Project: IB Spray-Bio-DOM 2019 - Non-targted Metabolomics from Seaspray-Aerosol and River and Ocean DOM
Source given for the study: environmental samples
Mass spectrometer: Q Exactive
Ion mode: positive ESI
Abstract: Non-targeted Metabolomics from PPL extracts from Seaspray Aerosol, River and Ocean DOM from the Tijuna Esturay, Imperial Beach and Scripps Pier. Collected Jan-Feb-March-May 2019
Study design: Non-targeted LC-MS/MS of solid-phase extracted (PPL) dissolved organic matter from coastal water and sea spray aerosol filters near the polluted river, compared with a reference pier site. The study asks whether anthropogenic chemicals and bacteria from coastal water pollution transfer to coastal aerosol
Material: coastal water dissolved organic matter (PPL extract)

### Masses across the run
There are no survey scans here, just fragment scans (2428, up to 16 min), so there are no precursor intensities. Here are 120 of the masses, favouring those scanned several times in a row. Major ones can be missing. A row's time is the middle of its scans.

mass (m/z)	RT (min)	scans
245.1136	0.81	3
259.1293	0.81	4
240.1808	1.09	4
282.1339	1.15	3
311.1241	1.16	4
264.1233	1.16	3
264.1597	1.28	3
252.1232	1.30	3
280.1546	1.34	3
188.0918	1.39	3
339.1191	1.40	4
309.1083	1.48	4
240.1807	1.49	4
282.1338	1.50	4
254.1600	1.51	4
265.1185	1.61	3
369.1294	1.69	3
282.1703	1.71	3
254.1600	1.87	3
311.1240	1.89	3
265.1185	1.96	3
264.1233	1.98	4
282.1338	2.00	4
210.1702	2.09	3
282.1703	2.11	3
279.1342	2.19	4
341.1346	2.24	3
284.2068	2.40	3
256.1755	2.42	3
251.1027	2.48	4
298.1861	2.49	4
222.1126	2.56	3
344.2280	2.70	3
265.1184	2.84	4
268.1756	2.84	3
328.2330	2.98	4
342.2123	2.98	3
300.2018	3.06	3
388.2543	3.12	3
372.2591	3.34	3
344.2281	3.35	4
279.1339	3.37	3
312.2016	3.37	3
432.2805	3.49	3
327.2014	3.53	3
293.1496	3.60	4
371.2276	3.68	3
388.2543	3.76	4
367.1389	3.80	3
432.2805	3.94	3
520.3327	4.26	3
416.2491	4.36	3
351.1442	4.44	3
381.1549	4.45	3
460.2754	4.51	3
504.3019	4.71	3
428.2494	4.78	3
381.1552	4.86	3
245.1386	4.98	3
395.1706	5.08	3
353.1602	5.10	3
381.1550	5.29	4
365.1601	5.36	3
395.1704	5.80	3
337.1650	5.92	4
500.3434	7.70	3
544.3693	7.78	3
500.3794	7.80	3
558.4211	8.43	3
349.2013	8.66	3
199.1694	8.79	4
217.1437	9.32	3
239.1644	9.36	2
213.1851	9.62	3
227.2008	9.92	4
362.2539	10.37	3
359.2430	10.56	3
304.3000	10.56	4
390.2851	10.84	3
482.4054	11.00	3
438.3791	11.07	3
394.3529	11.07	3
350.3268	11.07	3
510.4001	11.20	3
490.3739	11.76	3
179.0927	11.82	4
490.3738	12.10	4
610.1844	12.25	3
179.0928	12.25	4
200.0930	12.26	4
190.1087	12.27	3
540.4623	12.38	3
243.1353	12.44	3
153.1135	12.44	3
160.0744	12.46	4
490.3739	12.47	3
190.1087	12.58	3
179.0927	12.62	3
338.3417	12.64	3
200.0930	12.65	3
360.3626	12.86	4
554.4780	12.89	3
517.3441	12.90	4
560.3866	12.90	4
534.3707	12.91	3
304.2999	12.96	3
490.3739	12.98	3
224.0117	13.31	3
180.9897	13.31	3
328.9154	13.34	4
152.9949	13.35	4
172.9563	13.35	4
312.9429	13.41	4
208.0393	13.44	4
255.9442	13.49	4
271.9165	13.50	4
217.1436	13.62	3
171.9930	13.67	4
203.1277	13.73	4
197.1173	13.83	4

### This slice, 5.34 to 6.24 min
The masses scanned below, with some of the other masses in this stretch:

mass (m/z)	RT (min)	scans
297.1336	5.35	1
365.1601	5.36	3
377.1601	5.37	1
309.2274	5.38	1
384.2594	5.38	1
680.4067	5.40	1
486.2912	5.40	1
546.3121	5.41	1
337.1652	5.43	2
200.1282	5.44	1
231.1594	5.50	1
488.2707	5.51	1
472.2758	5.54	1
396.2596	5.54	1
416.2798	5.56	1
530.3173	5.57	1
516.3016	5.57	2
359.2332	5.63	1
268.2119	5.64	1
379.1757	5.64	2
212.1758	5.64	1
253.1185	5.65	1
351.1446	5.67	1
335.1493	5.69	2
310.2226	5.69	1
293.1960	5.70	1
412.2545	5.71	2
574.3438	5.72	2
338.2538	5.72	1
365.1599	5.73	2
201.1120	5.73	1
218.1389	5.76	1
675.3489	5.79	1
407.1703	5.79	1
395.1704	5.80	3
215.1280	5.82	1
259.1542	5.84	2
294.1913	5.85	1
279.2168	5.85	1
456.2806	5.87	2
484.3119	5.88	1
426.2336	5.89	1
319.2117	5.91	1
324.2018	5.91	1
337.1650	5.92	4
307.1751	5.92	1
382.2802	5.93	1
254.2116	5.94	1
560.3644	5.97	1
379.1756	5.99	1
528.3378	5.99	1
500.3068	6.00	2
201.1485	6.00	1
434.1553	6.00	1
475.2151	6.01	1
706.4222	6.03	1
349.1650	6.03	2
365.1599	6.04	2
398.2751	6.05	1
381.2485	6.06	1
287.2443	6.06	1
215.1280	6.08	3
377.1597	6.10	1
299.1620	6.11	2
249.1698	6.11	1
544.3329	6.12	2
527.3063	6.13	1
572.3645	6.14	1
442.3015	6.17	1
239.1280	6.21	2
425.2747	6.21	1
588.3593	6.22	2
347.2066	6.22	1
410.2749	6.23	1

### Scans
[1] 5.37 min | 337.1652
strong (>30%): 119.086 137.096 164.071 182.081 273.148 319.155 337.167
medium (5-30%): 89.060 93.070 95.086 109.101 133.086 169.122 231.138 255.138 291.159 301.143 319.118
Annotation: Ion C18H25O6+, likely [M+H]+ of C18H24O6; structure open.
Assigned peaks:
  89.060 C4H9O2+
  93.070 C7H9+
  95.086 C7H11+
  109.101 C8H13+
  119.086 C9H11+
  137.096 C9H13O+
  169.122 C10H17O2+
  231.138 C15H19O2+
  255.138 C17H19O2+
  273.148 C17H21O3+
  291.159 C17H23O4+
  301.143 C18H21O4+
  319.155 C18H23O5+
  337.167 precursor

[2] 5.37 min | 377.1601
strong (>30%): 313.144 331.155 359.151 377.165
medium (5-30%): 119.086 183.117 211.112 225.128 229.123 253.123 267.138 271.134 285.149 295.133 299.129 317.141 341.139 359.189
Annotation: Mass differences fit H2O to 359.151, 2 H2O to 341.139, CH2O2 to 331.155, CH2O2 + H2O to 313.144. Low-mass fragments fit 119.086 C9H11+. Ranked ion formulas (unconfirmed): C17H27N2NaO4P+ 0.09.

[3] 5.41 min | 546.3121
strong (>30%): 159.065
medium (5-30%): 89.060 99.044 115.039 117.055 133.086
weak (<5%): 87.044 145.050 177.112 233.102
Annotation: Ion C23H48NO13+, likely [M+NH4]+ of C23H44O13; structure open. Likely class: Carboxylic acids and derivatives. This scan alone may not settle the call.
Ranked candidates for C23H44O13 [M+NH4]+:
  COC(=O)CCOCCOCCOCCOCCOCCOCCOCCOCCOCC(=O)OC: 30%
  COC(=O)CCOCCOCCOCCOCCOCCOCCOCCOCCOCCC(=O)O: 8%
  COC(=O)COCCOCCOCCOCCOCCOCCOCCOCCOCCOC(C)=O: 4%
  O=CCOCCOCCOCCOCCOCCOCCOCCOCCOCCOCCC(=O)O: 3%
  other: 55%
Assigned peaks:
  87.044 C4H7O2+
  89.060 C4H9O2+
  99.044 C5H7O2+
  115.039 C5H7O3+
  117.055 C5H9O3+
  145.050 C6H9O4+
  159.065 C7H11O4+
  177.112 C8H17O4+

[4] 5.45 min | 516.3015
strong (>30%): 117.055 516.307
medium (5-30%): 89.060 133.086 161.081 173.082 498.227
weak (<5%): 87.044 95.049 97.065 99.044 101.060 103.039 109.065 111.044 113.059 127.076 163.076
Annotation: Ion C22H46NO12+, likely [M+NH4]+ of C22H42O12; structure open.
Assigned peaks:
  87.044 C4H7O2+
  89.060 C4H9O2+
  95.049 C6H7O+
  99.044 C5H7O2+
  103.039 C4H7O3+
  109.065 C7H9O+
  117.055 C5H9O3+
  127.076 C7H11O2+
  161.081 C7H13O4+
  173.082 C8H13O4+
  516.307 precursor

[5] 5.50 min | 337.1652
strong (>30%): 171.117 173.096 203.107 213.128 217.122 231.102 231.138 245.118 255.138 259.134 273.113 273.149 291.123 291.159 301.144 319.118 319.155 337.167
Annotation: Ion C18H25O6+, likely [M+H]+ of C18H24O6; structure open.
Assigned peaks:
  171.117 C13H15+
  173.096 C12H13O+
  203.107 C13H15O2+
  213.128 C15H17O+
  217.122 C14H17O2+
  231.102 C14H15O3+
  231.138 C15H19O2+
  245.118 C15H17O3+
  255.138 C17H19O2+
  259.134 C16H19O3+
  273.113 C16H17O4+
  273.149 C17H21O3+
  291.123 C16H19O5+
  291.159 C17H23O4+
  301.144 C18H21O4+
  319.155 C18H23O5+
  337.167 precursor

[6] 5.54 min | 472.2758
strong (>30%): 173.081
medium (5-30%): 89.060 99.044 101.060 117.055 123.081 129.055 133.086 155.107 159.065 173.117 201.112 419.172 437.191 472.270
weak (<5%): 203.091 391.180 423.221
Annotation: Ion C20H42NO11+, likely [M+NH4]+ of C20H38O11; structure open.
Ranked candidates for C20H38O11 [M+NH4]+:
  COC(=O)CCCC(=O)OCCOCCOCCOCCOCCOCCOCCO (in silico): 11%
  O=C(O)CCCCC(=O)OCCOCCOCCOCCOCCOCCOCCO: 5%
  other: 84%
Assigned peaks:
  89.060 C4H9O2+
  99.044 C5H7O2+
  101.060 C5H9O2+
  117.055 C5H9O3+
  123.081 C8H11O+
  129.055 C6H9O3+
  155.107 C9H15O2+
  159.065 C7H11O4+
  173.081 C8H13O4+
  173.117 C9H17O3+
  201.112 C10H17O4+
  203.091 C9H15O5+
  472.270 precursor

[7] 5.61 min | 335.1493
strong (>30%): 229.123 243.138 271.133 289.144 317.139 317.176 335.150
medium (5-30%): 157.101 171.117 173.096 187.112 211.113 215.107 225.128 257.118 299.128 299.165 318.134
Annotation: Ion C18H23O6+, likely [M+H]+ of C18H22O6; structure open.
Assigned peaks:
  157.101 C12H13+
  171.117 C13H15+
  173.096 C12H13O+
  187.112 C13H15O+
  211.113 C15H15O+
  215.107 C14H15O2+
  225.128 C16H17O+
  229.123 C15H17O2+
  243.138 C16H19O2+
  257.118 C16H17O3+
  271.133 C17H19O3+
  289.144 C17H21O4+
  299.128 C18H19O4+
  317.139 C18H21O5+
  335.150 precursor

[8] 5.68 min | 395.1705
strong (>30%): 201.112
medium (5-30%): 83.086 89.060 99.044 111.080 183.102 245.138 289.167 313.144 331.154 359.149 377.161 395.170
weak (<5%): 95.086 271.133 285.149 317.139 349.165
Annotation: Ion C20H27O8+, likely [M+H]+ of C20H26O8; structure open.
Assigned peaks:
  83.086 C6H11+
  89.060 C4H9O2+
  99.044 C5H7O2+
  111.080 C7H11O+
  183.102 C10H15O3+
  201.112 C10H17O4+
  245.138 C12H21O5+
  271.133 C17H19O3+
  285.149 C18H21O3+
  313.144 C19H21O4+
  331.154 C19H23O5+
  359.149 C20H23O6+
  377.161 C20H25O7+
  395.170 precursor

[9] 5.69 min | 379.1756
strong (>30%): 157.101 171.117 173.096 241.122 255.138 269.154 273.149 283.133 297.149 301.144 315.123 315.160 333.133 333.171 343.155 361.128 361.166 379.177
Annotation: Ion C20H27O7+, likely [M+H]+ of C20H26O7; structure open.
Assigned peaks:
  157.101 C12H13+
  171.117 C13H15+
  173.096 C12H13O+
  241.122 C16H17O2+
  255.138 C17H19O2+
  269.154 C18H21O2+
  273.149 C17H21O3+
  283.133 C18H19O3+
  297.149 C19H21O3+
  301.144 C18H21O4+
  315.123 C18H19O5+
  315.160 C19H23O4+
  333.133 C18H21O6+
  333.171 C19H25O5+
  343.155 C20H23O5+
  361.166 C20H25O6+
  379.177 precursor

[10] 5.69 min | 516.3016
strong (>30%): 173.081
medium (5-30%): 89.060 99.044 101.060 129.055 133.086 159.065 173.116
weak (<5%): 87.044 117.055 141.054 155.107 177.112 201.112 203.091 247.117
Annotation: Ion C22H46NO12+, likely [M+NH4]+ of C22H42O12; structure open.
Ranked candidates for C22H42O12 [M+NH4]+:
  COC(=O)CCCC(=O)OCCOCCOCCOCCOCCOCCOCCOCCO (in silico): 8%
  O=C(O)CCCCC(=O)OCCOCCOCCOCCOCCOCCOCCOCCO: 5%
  O=C(CCCCC(=O)OCCOCCOCCOCCO)OCCOCCOCCOCCO: 4%
  other: 83%
Assigned peaks:
  87.044 C4H7O2+
  89.060 C4H9O2+
  99.044 C5H7O2+
  101.060 C5H9O2+
  129.055 C6H9O3+
  155.107 C9H15O2+
  159.065 C7H11O4+
  173.081 C8H13O4+
  201.112 C10H17O4+

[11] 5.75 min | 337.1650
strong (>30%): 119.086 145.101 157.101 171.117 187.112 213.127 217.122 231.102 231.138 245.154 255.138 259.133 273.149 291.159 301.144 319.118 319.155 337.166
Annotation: Ion C18H25O6+, likely [M+H]+ of C18H24O6; structure open.
Assigned peaks:
  119.086 C9H11+
  145.101 C11H13+
  157.101 C12H13+
  171.117 C13H15+
  187.112 C13H15O+
  213.127 C15H17O+
  217.122 C14H17O2+
  231.102 C14H15O3+
  231.138 C15H19O2+
  245.154 C16H21O2+
  255.138 C17H19O2+
  259.133 C16H19O3+
  273.149 C17H21O3+
  291.159 C17H23O4+
  301.144 C18H21O4+
  319.155 C18H23O5+
  337.166 precursor

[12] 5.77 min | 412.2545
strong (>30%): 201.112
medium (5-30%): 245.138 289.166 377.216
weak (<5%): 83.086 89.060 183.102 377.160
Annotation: Ion C18H38NO9+, likely [M+NH4]+ of C18H34O9; structure open.
Ranked candidates for C18H34O9 [M+NH4]+:
  O=C(O)CCCCCCC(=O)OCCOCCOCCOCCOCCO (in silico): 20%
  other: 80%
Assigned peaks:
  83.086 C6H11+
  183.102 C10H15O3+
  201.112 C10H17O4+

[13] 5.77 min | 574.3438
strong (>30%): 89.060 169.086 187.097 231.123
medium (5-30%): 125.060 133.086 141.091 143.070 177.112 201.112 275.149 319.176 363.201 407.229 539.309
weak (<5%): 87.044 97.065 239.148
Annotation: Ion C25H52NO13+, likely [M+NH4]+ of C25H48O13; structure open.
Ranked candidates for C25H48O13 [M+NH4]+:
  O=C(O)CCCCCC(=O)OCCOCCOCCOCCOCCOCCOCCOCCOCCO (in silico): 19%
  other: 81%
Assigned peaks:
  87.044 C4H7O2+
  89.060 C4H9O2+
  97.065 C6H9O+
  125.060 C7H9O2+
  141.091 C8H13O2+
  143.070 C7H11O3+
  169.086 C9H13O3+
  177.112 C8H17O4+
  187.097 C9H15O4+
  201.112 C10H17O4+
  231.123 C11H19O5+
  239.148 C10H23O6+
  275.149 C13H23O6+

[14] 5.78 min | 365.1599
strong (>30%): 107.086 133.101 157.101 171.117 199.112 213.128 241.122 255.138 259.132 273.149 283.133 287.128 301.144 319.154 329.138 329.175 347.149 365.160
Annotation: Ion C19H25O7+, likely [M+H]+ of C19H24O7; structure open.
Assigned peaks:
  107.086 C8H11+
  157.101 C12H13+
  171.117 C13H15+
  199.112 C14H15O+
  213.128 C15H17O+
  241.122 C16H17O2+
  255.138 C17H19O2+
  259.132 C16H19O3+
  273.149 C17H21O3+
  283.133 C18H19O3+
  287.128 C17H19O4+
  301.144 C18H21O4+
  319.154 C18H23O5+
  329.138 C19H21O5+
  347.149 C19H23O6+
  365.160 precursor

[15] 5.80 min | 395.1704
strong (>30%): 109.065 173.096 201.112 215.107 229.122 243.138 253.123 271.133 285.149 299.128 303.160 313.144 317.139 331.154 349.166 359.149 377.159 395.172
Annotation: Ion C20H27O8+, likely [M+H]+ of C20H26O8; structure open.
Assigned peaks:
  109.065 C7H9O+
  173.096 C12H13O+
  201.112 C10H17O4+
  215.107 C14H15O2+
  229.122 C15H17O2+
  243.138 C16H19O2+
  253.123 C17H17O2+
  271.133 C17H19O3+
  285.149 C18H21O3+
  299.128 C18H19O4+
  303.160 C18H23O4+
  313.144 C19H21O4+
  317.139 C18H21O5+
  331.154 C19H23O5+
  349.166 C19H25O6+
  359.149 C20H23O6+
  377.159 C20H25O7+
  395.172 precursor

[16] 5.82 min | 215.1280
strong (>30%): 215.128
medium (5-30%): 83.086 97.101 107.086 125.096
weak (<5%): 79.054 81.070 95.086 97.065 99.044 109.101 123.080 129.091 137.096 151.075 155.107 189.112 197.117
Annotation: Ion formula C11H19O4+; adduct and structure open.
Assigned peaks:
  79.054 C6H7+
  81.070 C6H9+
  83.086 C6H11+
  95.086 C7H11+
  97.065 C6H9O+
  97.101 C7H13+
  99.044 C5H7O2+
  107.086 C8H11+
  109.101 C8H13+
  123.080 C8H11O+
  125.096 C8H13O+
  129.091 C7H13O2+
  137.096 C9H13O+
  151.075 C9H11O2+
  155.107 C9H15O2+
  189.112 C9H17O4+
  197.117 C11H17O3+
  215.128 precursor

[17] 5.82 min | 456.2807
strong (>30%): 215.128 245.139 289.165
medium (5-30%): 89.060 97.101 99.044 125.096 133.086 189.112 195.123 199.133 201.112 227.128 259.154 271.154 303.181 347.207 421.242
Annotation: Ion C20H42NO10+, likely [M+NH4]+ of C20H38O10; structure open.
Assigned peaks:
  89.060 C4H9O2+
  97.101 C7H13+
  99.044 C5H7O2+
  125.096 C8H13O+
  189.112 C9H17O4+
  195.123 C8H19O5+
  199.133 C11H19O3+
  201.112 C10H17O4+
  215.128 C11H19O4+
  227.128 C12H19O4+
  245.139 C12H21O5+
  347.207 C17H31O7+

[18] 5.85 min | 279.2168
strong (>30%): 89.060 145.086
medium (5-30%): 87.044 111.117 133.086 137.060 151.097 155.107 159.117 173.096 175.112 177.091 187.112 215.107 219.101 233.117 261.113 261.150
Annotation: Ion C14H31O5+, likely [M+H]+ of C14H30O5; structure open.
Assigned peaks:
  87.044 C4H7O2+
  89.060 C4H9O2+
  111.117 C8H15+
  145.086 C7H13O3+
  151.097 C6H15O4+

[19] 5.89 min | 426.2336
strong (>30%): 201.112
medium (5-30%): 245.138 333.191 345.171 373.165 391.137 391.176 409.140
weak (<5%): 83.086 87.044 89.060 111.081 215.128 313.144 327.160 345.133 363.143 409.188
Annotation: Ion formula probably C18H36NO10+.
Assigned peaks:
  83.086 C6H11+
  201.112 C10H17O4+
  245.138 C12H21O5+
  333.191 C16H29O7+

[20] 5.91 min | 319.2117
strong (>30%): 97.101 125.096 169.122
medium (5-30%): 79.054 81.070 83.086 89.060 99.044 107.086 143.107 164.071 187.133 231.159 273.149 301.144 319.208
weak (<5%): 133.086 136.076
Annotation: Ion formula C16H31O6+; adduct and structure open.
Assigned peaks:
  79.054 C6H7+
  81.070 C6H9+
  83.086 C6H11+
  89.060 C4H9O2+
  97.101 C7H13+
  99.044 C5H7O2+
  107.086 C8H11+
  125.096 C8H13O+
  143.107 C8H15O2+
  169.122 C10H17O2+
  187.133 C10H19O3+
  231.159 C12H23O4+

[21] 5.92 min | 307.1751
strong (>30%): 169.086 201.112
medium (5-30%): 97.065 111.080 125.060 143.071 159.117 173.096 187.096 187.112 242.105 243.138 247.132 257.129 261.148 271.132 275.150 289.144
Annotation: Ion C14H27O7+, likely [M+H]+ of C14H26O7; structure open.
Assigned peaks:
  97.065 C6H9O+
  111.080 C7H11O+
  125.060 C7H9O2+
  143.071 C7H11O3+
  159.117 C12H15+
  173.096 C12H13O+
  187.096 C9H15O4+
  187.112 C13H15O+
  201.112 C10H17O4+

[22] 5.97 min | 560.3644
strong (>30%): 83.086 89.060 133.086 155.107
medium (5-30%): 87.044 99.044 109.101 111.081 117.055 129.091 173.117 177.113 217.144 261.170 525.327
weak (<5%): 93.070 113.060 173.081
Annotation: Ion C25H54NO12+, likely [M+NH4]+ of C25H50O12; structure open.
Assigned peaks:
  83.086 C6H11+
  87.044 C4H7O2+
  89.060 C4H9O2+
  93.070 C7H9+
  99.044 C5H7O2+
  109.101 C8H13+
  111.081 C7H11O+
  117.055 C5H9O3+
  129.091 C7H13O2+
  155.107 C9H15O2+
  173.081 C8H13O4+
  173.117 C9H17O3+
  177.113 C8H17O4+
  217.144 C11H21O4+
  261.170 C13H25O5+
  525.327 C25H49O11+

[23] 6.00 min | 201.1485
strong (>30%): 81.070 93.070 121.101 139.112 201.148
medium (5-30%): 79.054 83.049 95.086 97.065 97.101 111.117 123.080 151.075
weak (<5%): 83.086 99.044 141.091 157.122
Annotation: Ion formula C11H21O3+; adduct and structure open.
Assigned peaks:
  79.054 C6H7+
  81.070 C6H9+
  83.049 C5H7O+
  93.070 C7H9+
  95.086 C7H11+
  97.065 C6H9O+
  97.101 C7H13+
  111.117 C8H15+
  121.101 C9H13+
  123.080 C8H11O+
  139.112 C9H15O+
  157.122 C9H17O2+
  201.148 precursor

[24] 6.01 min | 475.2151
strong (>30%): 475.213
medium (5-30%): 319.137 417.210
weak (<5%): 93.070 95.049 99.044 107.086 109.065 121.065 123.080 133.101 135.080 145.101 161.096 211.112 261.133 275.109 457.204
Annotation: Mass differences fit H2O to 457.204. Ranked ion formulas (unconfirmed): C26H35O6S+ 0.52; C20H36NaO11+ 0.45. Under C26H35O6S+: assigned product ions: 457.204 C26H33O5S+, 417.210 C24H33O4S+, 319.137 C18H23O3S+, 261.133 C12H21O6+, 211.112 C15H15O+, 161.096 C11H13O+, 145.101 C11H13+, 135.080 C9H11O+, 123.080 C8H11O+, 121.065 C8H9O+, 109.065 C7H9O+, 107.086 C8H11+, 99.044 C5H7O2+, 95.049 C6H7O+, 93.070 C7H9+.

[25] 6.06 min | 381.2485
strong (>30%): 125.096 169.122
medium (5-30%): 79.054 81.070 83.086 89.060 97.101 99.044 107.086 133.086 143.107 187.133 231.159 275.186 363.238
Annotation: Ion C18H37O8+, likely [M+H]+ of C18H36O8; structure open. Likely class: Fatty Acyls.
Assigned peaks:
  79.054 C6H7+
  81.070 C6H9+
  83.086 C6H11+
  89.060 C4H9O2+
  97.101 C7H13+
  99.044 C5H7O2+
  107.086 C8H11+
  125.096 C8H13O+
  143.107 C8H15O2+
  169.122 C10H17O2+
  187.133 C10H19O3+
  231.159 C12H23O4+
  275.186 C14H27O5+
  363.238 C18H35O7+

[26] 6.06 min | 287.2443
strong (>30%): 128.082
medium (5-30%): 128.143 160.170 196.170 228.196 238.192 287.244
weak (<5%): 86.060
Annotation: Ion C14H31N4O2+, likely [M+H]+ of C14H30N4O2; structure open.
Assigned peaks:
  128.082 C5H10N3O+
  128.143 C8H18N+
  160.170 C9H22NO+
  196.170 C12H22NO+
  228.196 C13H26NO2+
  238.192 C13H24N3O+
  287.244 precursor

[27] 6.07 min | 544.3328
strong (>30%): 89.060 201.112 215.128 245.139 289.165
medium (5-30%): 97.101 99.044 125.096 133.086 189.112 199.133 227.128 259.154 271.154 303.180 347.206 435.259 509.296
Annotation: Ion C24H50NO12+, likely [M+NH4]+ of C24H46O12; structure open.
Ranked candidates for C24H46O12 [M+NH4]+:
  O=C(CCCCCCCC(=O)OCC(O)CO)OCCOCCOCCOCCOCCOCCO (in silico): 12%
  other: 88%
Assigned peaks:
  89.060 C4H9O2+
  97.101 C7H13+
  99.044 C5H7O2+
  125.096 C8H13O+
  189.112 C9H17O4+
  199.133 C11H19O3+
  201.112 C10H17O4+
  215.128 C11H19O4+
  227.128 C12H19O4+
  245.139 C12H21O5+
  259.154 C13H23O5+
  271.154 C14H23O5+
  289.165 C14H25O6+
  435.259 C21H39O9+
  509.296 C24H45O11+

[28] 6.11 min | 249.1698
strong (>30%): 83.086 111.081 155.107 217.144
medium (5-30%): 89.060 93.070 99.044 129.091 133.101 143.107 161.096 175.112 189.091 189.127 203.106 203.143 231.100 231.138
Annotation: Ion C12H25O5+, likely [M+H]+ of C12H24O5; structure open. Likely class: Fatty Acyls.
Assigned peaks:
  83.086 C6H11+
  89.060 C4H9O2+
  93.070 C7H9+
  99.044 C5H7O2+
  111.081 C7H11O+
  129.091 C7H13O2+
  143.107 C8H15O2+
  155.107 C9H15O2+
  161.096 C11H13O+
  217.144 C11H21O4+

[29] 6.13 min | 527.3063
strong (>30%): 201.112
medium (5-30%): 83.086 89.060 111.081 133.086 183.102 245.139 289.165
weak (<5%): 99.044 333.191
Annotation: Appears at about the same time as scan 27, and the two masses fit one molecule, C24H46O12, as [M+NH4]+ there and [M+H]+ here. [M+H]+ of C24H46O12, probably O=C(CCCCCCC(=O)OCCOCCOCCOCCO)OCCOCCOCCOCCO.
Ranked candidates for C24H46O12 [M+H]+:
  O=C(CCCCCCC(=O)OCCOCCOCCOCCO)OCCOCCOCCOCCO: 74%
  other: 26%
Assigned peaks:
  83.086 C6H11+
  89.060 C4H9O2+ from *CCOCCO
  99.044 C5H7O2+
  111.081 C7H11O+
  183.102 C10H15O3+
  201.112 C10H17O4+
  245.139 C12H21O5+
  289.165 C14H25O6+

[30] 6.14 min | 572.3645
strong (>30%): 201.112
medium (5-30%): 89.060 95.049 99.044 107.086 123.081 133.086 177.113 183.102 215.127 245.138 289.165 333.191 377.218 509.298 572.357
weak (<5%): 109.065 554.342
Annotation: Ion C26H54NO12+, likely [M+NH4]+ of C26H50O12; structure open.
Assigned peaks:
  89.060 C4H9O2+
  95.049 C6H7O+
  99.044 C5H7O2+
  107.086 C8H11+
  109.065 C7H9O+
  123.081 C8H11O+
  177.113 C8H17O4+
  183.102 C10H15O3+
  201.112 C10H17O4+
  215.127 C11H19O4+
  245.138 C12H21O5+
  289.165 C14H25O6+

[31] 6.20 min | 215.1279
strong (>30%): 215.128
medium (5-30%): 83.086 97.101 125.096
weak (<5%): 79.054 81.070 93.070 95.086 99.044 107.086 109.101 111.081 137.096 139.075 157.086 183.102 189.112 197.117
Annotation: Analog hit: Azelaic acid | O=C(O)CCCCCCCC(=O)O | [M+H]+ | delta +26.0157 | +C2H2. (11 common, 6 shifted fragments) Likely C11H18O4, observed as [M+H]+. The link is tentative.
Assigned peaks:
  79.054 C6H7+
  81.070 C6H9+
  83.086 C6H11+
  93.070 C7H9+
  95.086 C7H11+
  97.101 C7H13+
  99.044 C5H7O2+
  107.086 C8H11+
  109.101 C8H13+
  111.081 C7H11O+
  125.096 C8H13O+
  137.096 C9H13O+
  189.112 C9H17O4+
  197.117 C11H17O3+
  215.128 precursor

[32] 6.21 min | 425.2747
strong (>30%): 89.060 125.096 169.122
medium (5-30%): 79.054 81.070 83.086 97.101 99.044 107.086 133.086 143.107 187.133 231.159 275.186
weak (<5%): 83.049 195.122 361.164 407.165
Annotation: Ion C20H41O9+, likely [M+H]+ of C20H40O9; structure open. Likely class: Fatty Acyls.
Assigned peaks:
  79.054 C6H7+
  81.070 C6H9+
  83.086 C6H11+
  89.060 C4H9O2+
  97.101 C7H13+
  99.044 C5H7O2+
  107.086 C8H11+
  125.096 C8H13O+
  143.107 C8H15O2+
  169.122 C10H17O2+
  187.133 C10H19O3+
  231.159 C12H23O4+
  275.186 C14H27O5+

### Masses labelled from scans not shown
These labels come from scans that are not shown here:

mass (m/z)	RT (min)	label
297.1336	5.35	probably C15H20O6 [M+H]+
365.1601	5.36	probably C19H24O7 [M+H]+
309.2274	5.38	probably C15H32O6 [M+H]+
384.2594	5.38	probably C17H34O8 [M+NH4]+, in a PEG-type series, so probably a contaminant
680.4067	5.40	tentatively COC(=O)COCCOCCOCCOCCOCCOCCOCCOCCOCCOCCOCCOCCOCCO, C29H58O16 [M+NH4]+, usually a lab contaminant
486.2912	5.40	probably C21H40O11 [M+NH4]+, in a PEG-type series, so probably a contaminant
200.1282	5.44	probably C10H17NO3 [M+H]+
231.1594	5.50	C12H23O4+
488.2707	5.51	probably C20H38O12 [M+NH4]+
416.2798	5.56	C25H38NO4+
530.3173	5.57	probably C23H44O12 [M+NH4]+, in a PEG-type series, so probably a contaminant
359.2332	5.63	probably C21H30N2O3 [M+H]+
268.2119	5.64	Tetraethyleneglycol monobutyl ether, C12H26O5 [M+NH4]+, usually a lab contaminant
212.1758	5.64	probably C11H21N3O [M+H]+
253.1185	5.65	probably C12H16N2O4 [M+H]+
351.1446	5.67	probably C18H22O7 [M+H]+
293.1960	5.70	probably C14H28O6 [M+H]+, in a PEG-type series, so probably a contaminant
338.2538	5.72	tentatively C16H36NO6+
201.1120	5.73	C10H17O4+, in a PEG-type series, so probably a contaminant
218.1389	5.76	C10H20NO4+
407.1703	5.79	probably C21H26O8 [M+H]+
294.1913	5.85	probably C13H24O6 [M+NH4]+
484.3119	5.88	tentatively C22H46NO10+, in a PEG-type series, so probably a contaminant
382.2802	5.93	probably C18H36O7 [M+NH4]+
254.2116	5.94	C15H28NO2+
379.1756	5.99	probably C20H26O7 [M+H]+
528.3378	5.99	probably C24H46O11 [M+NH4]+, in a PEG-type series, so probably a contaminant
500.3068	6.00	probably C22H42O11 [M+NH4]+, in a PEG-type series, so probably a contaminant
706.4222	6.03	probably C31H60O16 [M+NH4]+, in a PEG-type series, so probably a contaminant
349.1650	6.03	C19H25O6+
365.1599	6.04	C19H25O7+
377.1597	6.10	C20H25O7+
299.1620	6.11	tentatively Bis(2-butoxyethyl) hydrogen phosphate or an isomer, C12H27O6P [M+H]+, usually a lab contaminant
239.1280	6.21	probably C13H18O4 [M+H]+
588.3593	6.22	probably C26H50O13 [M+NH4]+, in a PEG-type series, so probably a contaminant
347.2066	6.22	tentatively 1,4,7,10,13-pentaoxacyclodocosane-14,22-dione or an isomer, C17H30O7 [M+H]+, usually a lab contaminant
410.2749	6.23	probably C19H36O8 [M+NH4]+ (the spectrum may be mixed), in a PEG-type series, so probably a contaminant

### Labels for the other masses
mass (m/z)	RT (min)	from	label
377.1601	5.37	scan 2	unknown
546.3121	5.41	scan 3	probably C23H44O13 [M+NH4]+, in a PEG-type series, so probably a contaminant
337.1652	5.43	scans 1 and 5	probably C18H24O6 [M+H]+
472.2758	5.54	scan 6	probably C20H38O11 [M+NH4]+, in a PEG-type series, so probably a contaminant
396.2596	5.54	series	likely an ethoxylated polymer, in a series 44.026 Da apart in neutral mass
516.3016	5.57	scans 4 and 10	probably C22H42O12 [M+NH4]+, in a PEG-type series, so probably a contaminant
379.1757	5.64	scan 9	probably C20H26O7 [M+H]+
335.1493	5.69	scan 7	probably C18H22O6 [M+H]+
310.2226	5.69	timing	probably [M+NH4]+ of the molecule that gives 293.1960 (C14H28O6), in a PEG-type series, so probably a contaminant
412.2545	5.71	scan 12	probably C18H34O9 [M+NH4]+, in a PEG-type series, so probably a contaminant
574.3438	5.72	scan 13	probably C25H48O13 [M+NH4]+, in a PEG-type series, so probably a contaminant
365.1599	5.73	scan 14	probably C19H24O7 [M+H]+
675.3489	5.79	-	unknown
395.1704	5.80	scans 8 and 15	probably C20H26O8 [M+H]+
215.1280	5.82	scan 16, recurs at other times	C11H19O4+ (perhaps background, or a peak's tail)
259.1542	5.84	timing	probably [M+H-H2O]+ of the molecule that gives 294.1913 (C13H24O6)
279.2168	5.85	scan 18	probably C14H30O5 [M+H]+
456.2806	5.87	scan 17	probably C20H38O10 [M+NH4]+, in a PEG-type series, so probably a contaminant
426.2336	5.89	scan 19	tentatively C18H36NO10+
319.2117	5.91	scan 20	C16H31O6+
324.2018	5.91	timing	probably [M+NH4]+ of the molecule that gives 307.1751 (C14H26O7)
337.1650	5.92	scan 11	probably C18H24O6 [M+H]+
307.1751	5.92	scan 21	probably C14H26O7 [M+H]+
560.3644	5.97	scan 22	probably C25H50O12 [M+NH4]+, in a PEG-type series, so probably a contaminant
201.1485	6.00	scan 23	C11H21O3+
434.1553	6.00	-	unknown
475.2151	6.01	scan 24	unknown
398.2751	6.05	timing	probably [M+NH4]+ of the molecule that gives 381.2485 (C18H36O8), in a PEG-type series, so probably a contaminant
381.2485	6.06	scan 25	probably C18H36O8 [M+H]+, in a PEG-type series, so probably a contaminant
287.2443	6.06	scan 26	probably C14H30N4O2 [M+H]+
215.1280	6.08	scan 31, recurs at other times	probably C11H18O4 [M+H]+ (perhaps background, or a peak's tail)
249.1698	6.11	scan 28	probably C12H24O5 [M+H]+, in a PEG-type series, so probably a contaminant
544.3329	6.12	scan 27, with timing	probably [M+NH4]+ of the molecule that gives 527.3063 (likely O=C(CCCCCCC(=O)OCCOCCOCCOCCO)OCCOCCOCCOCCO), usually a lab contaminant
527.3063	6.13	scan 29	likely O=C(CCCCCCC(=O)OCCOCCOCCOCCO)OCCOCCOCCOCCO, C24H46O12 [M+H]+, usually a lab contaminant
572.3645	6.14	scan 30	probably C26H50O12 [M+NH4]+, in a PEG-type series, so probably a contaminant
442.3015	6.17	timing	probably [M+NH4]+ of the molecule that gives 425.2747 (C20H40O9), in a PEG-type series, so probably a contaminant
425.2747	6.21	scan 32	probably C20H40O9 [M+H]+, in a PEG-type series, so probably a contaminant

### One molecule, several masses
- At 5.70 min, 2 masses probably come from one molecule, C14H28O6, in a PEG-type series, so probably a contaminant: 293.1960 [M+H]+ and 310.2226 [M+NH4]+.
- At 5.85 min, 2 masses probably come from one molecule, C13H24O6: 294.1913 [M+NH4]+ and 259.1542 [M+H-H2O]+.
- At 5.92 min, 2 masses probably come from one molecule, C14H26O7: 307.1751 [M+H]+ and 324.2018 [M+NH4]+.
- At 6.06 min, 2 masses probably come from one molecule, C18H36O8, in a PEG-type series, so probably a contaminant: 381.2485 [M+H]+ and 398.2751 [M+NH4]+.
- At 6.13 min, 2 masses probably come from one molecule, likely O=C(CCCCCCC(=O)OCCOCCOCCOCCO)OCCOCCOCCOCCO (C24H46O12), usually a lab contaminant: 527.3063 [M+H]+ and 544.3329 [M+NH4]+.
- At 6.21 min, 2 masses probably come from one molecule, C20H40O9, in a PEG-type series, so probably a contaminant: 425.2747 [M+H]+ and 442.3015 [M+NH4]+.